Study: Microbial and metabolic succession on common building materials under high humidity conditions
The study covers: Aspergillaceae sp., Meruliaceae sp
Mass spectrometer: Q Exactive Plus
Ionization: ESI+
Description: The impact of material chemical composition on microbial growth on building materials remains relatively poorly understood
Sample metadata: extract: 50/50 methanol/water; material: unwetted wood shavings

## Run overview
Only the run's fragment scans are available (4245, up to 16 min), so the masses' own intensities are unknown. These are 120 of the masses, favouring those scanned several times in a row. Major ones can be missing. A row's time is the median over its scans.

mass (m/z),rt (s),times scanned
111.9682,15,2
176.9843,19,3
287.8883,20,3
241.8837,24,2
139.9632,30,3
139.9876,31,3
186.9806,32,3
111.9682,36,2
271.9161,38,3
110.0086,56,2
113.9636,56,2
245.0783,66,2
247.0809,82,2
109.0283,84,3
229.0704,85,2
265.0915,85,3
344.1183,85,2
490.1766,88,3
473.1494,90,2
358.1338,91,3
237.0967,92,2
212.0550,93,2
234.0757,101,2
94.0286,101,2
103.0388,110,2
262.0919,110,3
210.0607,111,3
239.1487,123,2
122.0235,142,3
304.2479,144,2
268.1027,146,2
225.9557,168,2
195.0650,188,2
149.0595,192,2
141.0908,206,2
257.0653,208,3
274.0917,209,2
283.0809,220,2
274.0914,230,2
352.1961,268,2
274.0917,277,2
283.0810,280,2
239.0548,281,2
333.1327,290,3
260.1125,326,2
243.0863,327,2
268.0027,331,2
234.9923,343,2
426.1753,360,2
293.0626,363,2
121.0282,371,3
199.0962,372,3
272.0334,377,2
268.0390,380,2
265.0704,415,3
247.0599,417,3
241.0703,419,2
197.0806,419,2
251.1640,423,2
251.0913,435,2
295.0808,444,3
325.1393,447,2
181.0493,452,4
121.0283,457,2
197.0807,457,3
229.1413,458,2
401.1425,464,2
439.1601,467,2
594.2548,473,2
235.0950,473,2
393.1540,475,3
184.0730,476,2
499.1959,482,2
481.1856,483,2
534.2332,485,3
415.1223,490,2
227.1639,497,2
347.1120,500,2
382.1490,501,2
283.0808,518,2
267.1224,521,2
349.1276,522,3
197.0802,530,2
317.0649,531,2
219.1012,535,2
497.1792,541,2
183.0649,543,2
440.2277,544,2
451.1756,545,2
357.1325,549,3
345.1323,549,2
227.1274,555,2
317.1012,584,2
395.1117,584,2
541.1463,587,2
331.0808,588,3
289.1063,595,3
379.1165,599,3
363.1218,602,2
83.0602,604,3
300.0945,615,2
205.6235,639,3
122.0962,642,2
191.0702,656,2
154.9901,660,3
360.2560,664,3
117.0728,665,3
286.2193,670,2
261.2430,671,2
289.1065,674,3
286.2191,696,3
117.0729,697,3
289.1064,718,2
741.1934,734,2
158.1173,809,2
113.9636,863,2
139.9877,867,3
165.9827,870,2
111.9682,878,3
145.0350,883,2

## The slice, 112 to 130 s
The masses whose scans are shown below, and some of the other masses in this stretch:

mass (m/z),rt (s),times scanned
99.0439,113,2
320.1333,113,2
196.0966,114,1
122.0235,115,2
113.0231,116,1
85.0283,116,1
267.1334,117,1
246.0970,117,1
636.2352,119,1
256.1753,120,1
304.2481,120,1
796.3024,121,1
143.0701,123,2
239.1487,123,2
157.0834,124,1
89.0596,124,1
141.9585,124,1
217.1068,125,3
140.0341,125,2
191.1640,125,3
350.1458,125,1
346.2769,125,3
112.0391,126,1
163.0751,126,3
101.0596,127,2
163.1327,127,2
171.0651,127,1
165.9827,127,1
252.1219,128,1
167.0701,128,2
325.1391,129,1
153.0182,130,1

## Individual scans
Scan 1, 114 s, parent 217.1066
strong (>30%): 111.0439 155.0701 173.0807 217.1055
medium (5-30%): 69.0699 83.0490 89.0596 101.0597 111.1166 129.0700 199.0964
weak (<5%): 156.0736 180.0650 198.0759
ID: Tentatively Lactone G (AA-DEG), O=C1CCCCC(=O)OCCOCCO1 or a related isomer (C10H16O5, [M+H]+). Confidence 0.66.
Candidates, with the chance of each: Lactone G (AA-DEG), O=C1CCCCC(=O)OCCOCCO1 as [M+H]+ 0.33; bis(2-hydroxyethyl) hexanedioate, O=C(CCCCC(=O)OCCO)OCCO as [M+H-H2O]+ 0.07; 6-[2-(2-hydroxyethoxy)ethoxy]-6-oxohexanoic acid, O=C(O)CCCCC(=O)OCCOCCO as [M+H-H2O]+ 0.06; other 0.54
Peaks: 217.1055 C10H17O5+ precursor; 199.0964 C10H15O4+ loss of H2O; 173.0807 C8H13O4+ loss of C2H4O; 155.0701 C8H11O3+ loss of C2H6O2; 111.1166 C8H15+; 111.0439 C6H7O2+; 101.0597 C5H9O2+; 89.0596 C4H9O2+; 83.0490 C5H7O+; 69.0699 C5H9+

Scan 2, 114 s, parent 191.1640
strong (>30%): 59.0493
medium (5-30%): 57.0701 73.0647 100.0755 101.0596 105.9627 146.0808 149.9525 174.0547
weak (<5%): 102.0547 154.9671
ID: Likely formula C10H22O3 ([M+H]+, ion C10H23O3+). This scan alone may not settle the call. Confidence 0.90.
Candidates for C10H22O3 [M+H]+, with the chance of each: 1-(1-butoxypropoxy)propan-1-ol, CCCCOC(CC)OC(O)CC 0.05; 3-(3-butoxypropoxy)propan-1-ol, CCCCOCCCOCCCO (in silico) 0.04; 1-(1-butoxypropan-2-yloxy)propan-2-ol, CCCCOCC(C)OCC(C)O 0.03; other 0.88
Peaks: 101.0596 C5H9O2+; 73.0647 C4H9O+; 59.0493 C3H7O+; 57.0701 C4H9+

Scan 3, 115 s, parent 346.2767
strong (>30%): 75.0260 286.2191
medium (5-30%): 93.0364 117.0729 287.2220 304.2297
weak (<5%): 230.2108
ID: Neutral losses: C3H6 to 304.2297. Candidate ion formulas, none certain: C19H40NO2S+, score 0.25.

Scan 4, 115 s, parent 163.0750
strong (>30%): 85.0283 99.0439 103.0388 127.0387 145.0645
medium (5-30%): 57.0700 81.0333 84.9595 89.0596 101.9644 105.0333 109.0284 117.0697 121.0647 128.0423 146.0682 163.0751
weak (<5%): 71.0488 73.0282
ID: Ion formula C10H11O2+; adduct and structure open. Confidence 1.00.
Peaks: 163.0751 C10H11O2+ precursor; 145.0645 C10H9O+ loss of H2O; 121.0647 C8H9O+ loss of C2H2O; 117.0697 C9H9+ loss of CH2O2; 109.0284 C6H5O2+ loss of C4H6; 105.0333 C7H5O+ loss of C3H6O; 99.0439 C5H7O2+ loss of C5H4; 85.0283 C4H5O2+ loss of C6H6; 81.0333 C5H5O+ loss of C5H6O; 73.0282 C3H5O2+ loss of C7H6; 71.0488 C4H7O+ loss of C6H4O

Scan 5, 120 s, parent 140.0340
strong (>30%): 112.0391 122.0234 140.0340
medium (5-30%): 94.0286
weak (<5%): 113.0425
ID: Ion formula C6H6NO3+; adduct and structure open. Confidence 1.00.
Peaks: 140.0340 C6H6NO3+ precursor; 122.0234 C6H4NO2+ loss of H2O; 112.0391 C5H6NO2+ loss of CO; 94.0286 C5H4NO+ loss of CH2O2

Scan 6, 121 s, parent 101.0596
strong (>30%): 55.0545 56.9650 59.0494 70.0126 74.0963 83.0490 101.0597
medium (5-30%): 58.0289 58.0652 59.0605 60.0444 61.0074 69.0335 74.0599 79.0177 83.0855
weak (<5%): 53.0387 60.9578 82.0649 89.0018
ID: Likely formula C5H8O2 ([M+H]+, ion C5H9O2+).

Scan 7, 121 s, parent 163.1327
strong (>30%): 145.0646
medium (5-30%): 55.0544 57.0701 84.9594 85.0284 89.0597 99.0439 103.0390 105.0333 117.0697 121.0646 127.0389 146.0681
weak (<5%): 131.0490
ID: Likely formula C8H18O3 ([M+H]+, ion C8H19O3+). Much of the strong signal is not assigned to this ion.

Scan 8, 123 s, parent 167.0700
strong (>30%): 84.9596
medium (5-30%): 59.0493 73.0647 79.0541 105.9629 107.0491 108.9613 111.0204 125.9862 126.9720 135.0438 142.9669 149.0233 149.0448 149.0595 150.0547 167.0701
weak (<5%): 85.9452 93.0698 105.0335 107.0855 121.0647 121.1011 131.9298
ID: Likely formula C9H10O3 ([M+H]+, ion C9H11O3+). Much of the strong signal is not assigned to this ion.

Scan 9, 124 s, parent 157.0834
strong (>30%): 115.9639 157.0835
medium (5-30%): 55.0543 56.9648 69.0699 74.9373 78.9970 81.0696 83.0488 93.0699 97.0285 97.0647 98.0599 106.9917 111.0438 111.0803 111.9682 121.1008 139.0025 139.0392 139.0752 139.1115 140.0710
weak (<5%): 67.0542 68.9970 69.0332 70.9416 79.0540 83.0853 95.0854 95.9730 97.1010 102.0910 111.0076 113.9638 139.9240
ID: Best ion formula, uncertain: C6H14NaO3+. This scan alone may not settle the call.

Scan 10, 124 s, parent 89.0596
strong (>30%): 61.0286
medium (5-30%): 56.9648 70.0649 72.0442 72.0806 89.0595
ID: Neutral losses: C2H4 to 61.0286. Small ions: 61.0286 C2H5O2+.

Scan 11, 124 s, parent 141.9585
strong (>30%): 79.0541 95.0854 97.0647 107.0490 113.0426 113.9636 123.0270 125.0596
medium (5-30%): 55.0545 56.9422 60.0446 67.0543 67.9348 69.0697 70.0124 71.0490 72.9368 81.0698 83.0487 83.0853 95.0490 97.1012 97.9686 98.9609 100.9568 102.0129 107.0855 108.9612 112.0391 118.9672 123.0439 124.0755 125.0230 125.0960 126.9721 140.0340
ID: Reads as iron adduct ion (FeC3H4NO2+). This scan alone may not settle the call. Confidence 0.95.

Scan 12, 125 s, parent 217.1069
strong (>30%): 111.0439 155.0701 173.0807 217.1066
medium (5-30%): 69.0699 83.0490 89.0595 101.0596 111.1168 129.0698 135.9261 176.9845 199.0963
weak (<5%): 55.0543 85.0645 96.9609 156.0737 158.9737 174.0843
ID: Tentatively Lactone G (AA-DEG), O=C1CCCCC(=O)OCCOCCO1 (C10H16O5, [M+H]+). Confidence 0.60.
Candidates for C10H16O5 [M+H]+, with the chance of each: Lactone G (AA-DEG), O=C1CCCCC(=O)OCCOCCO1 0.60; other 0.40
Peaks: 217.1066 C10H17O5+ precursor; 199.0963 C10H15O4+ loss of H2O; 173.0807 C8H13O4+ loss of C2H4O; 155.0701 C8H11O3+ loss of C2H6O2; 111.1168 C8H15+; 111.0439 C6H7O2+; 101.0596 C5H9O2+; 89.0595 C4H9O2+; 85.0645 C5H9O+; 83.0490 C5H7O+; 69.0699 C5H9+; 55.0543 C4H7+

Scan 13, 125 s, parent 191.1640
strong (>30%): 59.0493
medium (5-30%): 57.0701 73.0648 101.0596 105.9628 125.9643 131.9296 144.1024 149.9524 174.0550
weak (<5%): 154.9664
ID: Likely formula C10H22O3 ([M+H]+, ion C10H23O3+). Confidence 0.82.
Candidates for C10H22O3 [M+H]+, with the chance of each: 1-(1-butoxypropan-2-yloxy)propan-2-ol, CCCCOCC(C)OCC(C)O 0.18; 2-(2-butoxypropoxy)propan-1-ol, CCCCOC(C)COC(C)CO 0.05; other 0.77
Peaks: 101.0596 C5H9O2+; 73.0648 C4H9O+; 59.0493 C3H7O+; 57.0701 C4H9+

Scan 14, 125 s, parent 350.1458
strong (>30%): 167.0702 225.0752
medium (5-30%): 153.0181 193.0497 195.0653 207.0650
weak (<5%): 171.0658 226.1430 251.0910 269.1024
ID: Best ion formula, uncertain: C14H24NO9+. Confidence 0.61.
Peaks: 269.1024 C13H17O6+; 251.0910 C13H15O5+; 226.1430 C12H20NO3+; 225.0752 C11H13O5+; 207.0650 C11H11O4+; 171.0658 C8H11O4+; 167.0702 C9H11O3+; 153.0181 C7H5O4+

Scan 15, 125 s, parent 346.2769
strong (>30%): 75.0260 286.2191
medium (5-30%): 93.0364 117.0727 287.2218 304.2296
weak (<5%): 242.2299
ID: Neutral losses: C3H6 to 304.2296. Candidate ion formulas, none certain: C19H40NO2S+, score 0.27.

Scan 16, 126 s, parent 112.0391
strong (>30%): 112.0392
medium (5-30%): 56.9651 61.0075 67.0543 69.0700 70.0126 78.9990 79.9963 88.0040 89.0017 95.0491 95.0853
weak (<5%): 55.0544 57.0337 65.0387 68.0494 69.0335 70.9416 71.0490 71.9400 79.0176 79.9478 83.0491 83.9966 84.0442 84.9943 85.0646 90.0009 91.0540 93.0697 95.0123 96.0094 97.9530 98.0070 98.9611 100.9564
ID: Likely formula C5H5NO2 ([M+H]+, ion C5H6NO2+).

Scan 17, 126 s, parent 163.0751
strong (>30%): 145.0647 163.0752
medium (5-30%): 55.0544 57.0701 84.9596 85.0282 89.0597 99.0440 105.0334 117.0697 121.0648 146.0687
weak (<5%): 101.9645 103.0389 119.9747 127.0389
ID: Ion formula C10H11O2+; adduct and structure open. Possibly formed in the source. Confidence 1.00.
Peaks: 163.0752 C10H11O2+ precursor; 145.0647 C10H9O+ loss of H2O; 121.0648 C8H9O+ loss of C2H2O; 117.0697 C9H9+ loss of CH2O2; 105.0334 C7H5O+ loss of C3H6O; 99.0440 C5H7O2+ loss of C5H4; 85.0282 C4H5O2+ loss of C6H6; 55.0544 C4H7+

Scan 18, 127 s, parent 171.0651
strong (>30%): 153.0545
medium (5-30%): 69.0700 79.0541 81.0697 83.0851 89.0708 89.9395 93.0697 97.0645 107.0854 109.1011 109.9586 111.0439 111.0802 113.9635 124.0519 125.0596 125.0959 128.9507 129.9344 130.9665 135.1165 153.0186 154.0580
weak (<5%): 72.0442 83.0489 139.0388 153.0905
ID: Likely formula C8H10O4 ([M+H]+, ion C8H11O4+). Confidence 0.82.
Peaks: 153.0545 C8H9O3+ loss of H2O; 139.0388 C7H7O3+ loss of CH4O; 125.0596 C7H9O2+ loss of CH2O2; 124.0519 C7H8O2+•; 111.0439 C6H7O2+ loss of C2H4O2; 97.0645 C6H9O+ loss of C2H2O3; 93.0697 C7H9+ loss of CH2O4; 83.0851 C6H11+ loss of C2O4; 83.0489 C5H7O+ loss of C3H4O3; 81.0697 C6H9+ loss of C2H2O4; 79.0541 C6H7+ loss of C2H4O4; 69.0700 C5H9+

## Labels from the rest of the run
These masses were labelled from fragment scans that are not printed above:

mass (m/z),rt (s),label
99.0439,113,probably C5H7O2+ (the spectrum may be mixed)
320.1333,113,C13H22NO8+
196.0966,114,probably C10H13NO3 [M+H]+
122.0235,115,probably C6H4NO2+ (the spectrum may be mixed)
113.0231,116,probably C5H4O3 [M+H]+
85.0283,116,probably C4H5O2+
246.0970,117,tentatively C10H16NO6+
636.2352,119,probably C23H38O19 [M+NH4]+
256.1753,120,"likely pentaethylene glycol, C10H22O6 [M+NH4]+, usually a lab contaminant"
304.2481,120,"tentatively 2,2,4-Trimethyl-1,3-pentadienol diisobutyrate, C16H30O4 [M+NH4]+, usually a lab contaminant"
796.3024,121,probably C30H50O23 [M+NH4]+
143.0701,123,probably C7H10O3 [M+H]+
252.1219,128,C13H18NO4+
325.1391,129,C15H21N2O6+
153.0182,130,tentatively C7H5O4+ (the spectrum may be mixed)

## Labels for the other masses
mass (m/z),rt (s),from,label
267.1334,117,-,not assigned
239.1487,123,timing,"probably [M+H]+ of the molecule that gives 256.1753 (likely pentaethylene glycol), usually a lab contaminant"
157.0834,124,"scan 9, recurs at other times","tentatively C6H14NaO3+ (perhaps background, or a peak's tail)"
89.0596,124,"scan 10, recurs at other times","not assigned (perhaps background, or a peak's tail)"
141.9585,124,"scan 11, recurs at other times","probably an iron adduct ion (perhaps background, or a peak's tail)"
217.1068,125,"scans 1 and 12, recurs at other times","tentatively Lactone G (AA-DEG) or an isomer, C10H16O5 [M+H]+, usually a lab contaminant (perhaps background, or a peak's tail)"
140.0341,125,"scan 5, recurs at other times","C6H6NO3+ (perhaps background, or a peak's tail)"
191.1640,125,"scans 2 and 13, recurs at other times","probably C10H22O3 [M+H]+ (perhaps background, or a peak's tail)"
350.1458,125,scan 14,tentatively C14H24NO9+
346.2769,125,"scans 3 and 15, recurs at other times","not assigned (perhaps background, or a peak's tail)"
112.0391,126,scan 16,probably C5H5NO2 [M+H]+
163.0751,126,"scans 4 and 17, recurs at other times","C10H11O2+ (perhaps background, or a peak's tail)"
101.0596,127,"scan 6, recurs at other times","probably C5H8O2 [M+H]+ (perhaps background, or a peak's tail)"
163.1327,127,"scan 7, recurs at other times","probably C8H18O3 [M+H]+ (the spectrum may be mixed) (perhaps background, or a peak's tail)"
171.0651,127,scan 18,probably C8H10O4 [M+H]+
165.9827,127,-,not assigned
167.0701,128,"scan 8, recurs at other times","probably C9H10O3 [M+H]+ (the spectrum may be mixed) (perhaps background, or a peak's tail)"

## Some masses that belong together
- At 120 s, 2 masses probably come from one molecule, likely pentaethylene glycol (C10H22O6), usually a lab contaminant: 256.1753 [M+NH4]+ and 239.1487 [M+H]+.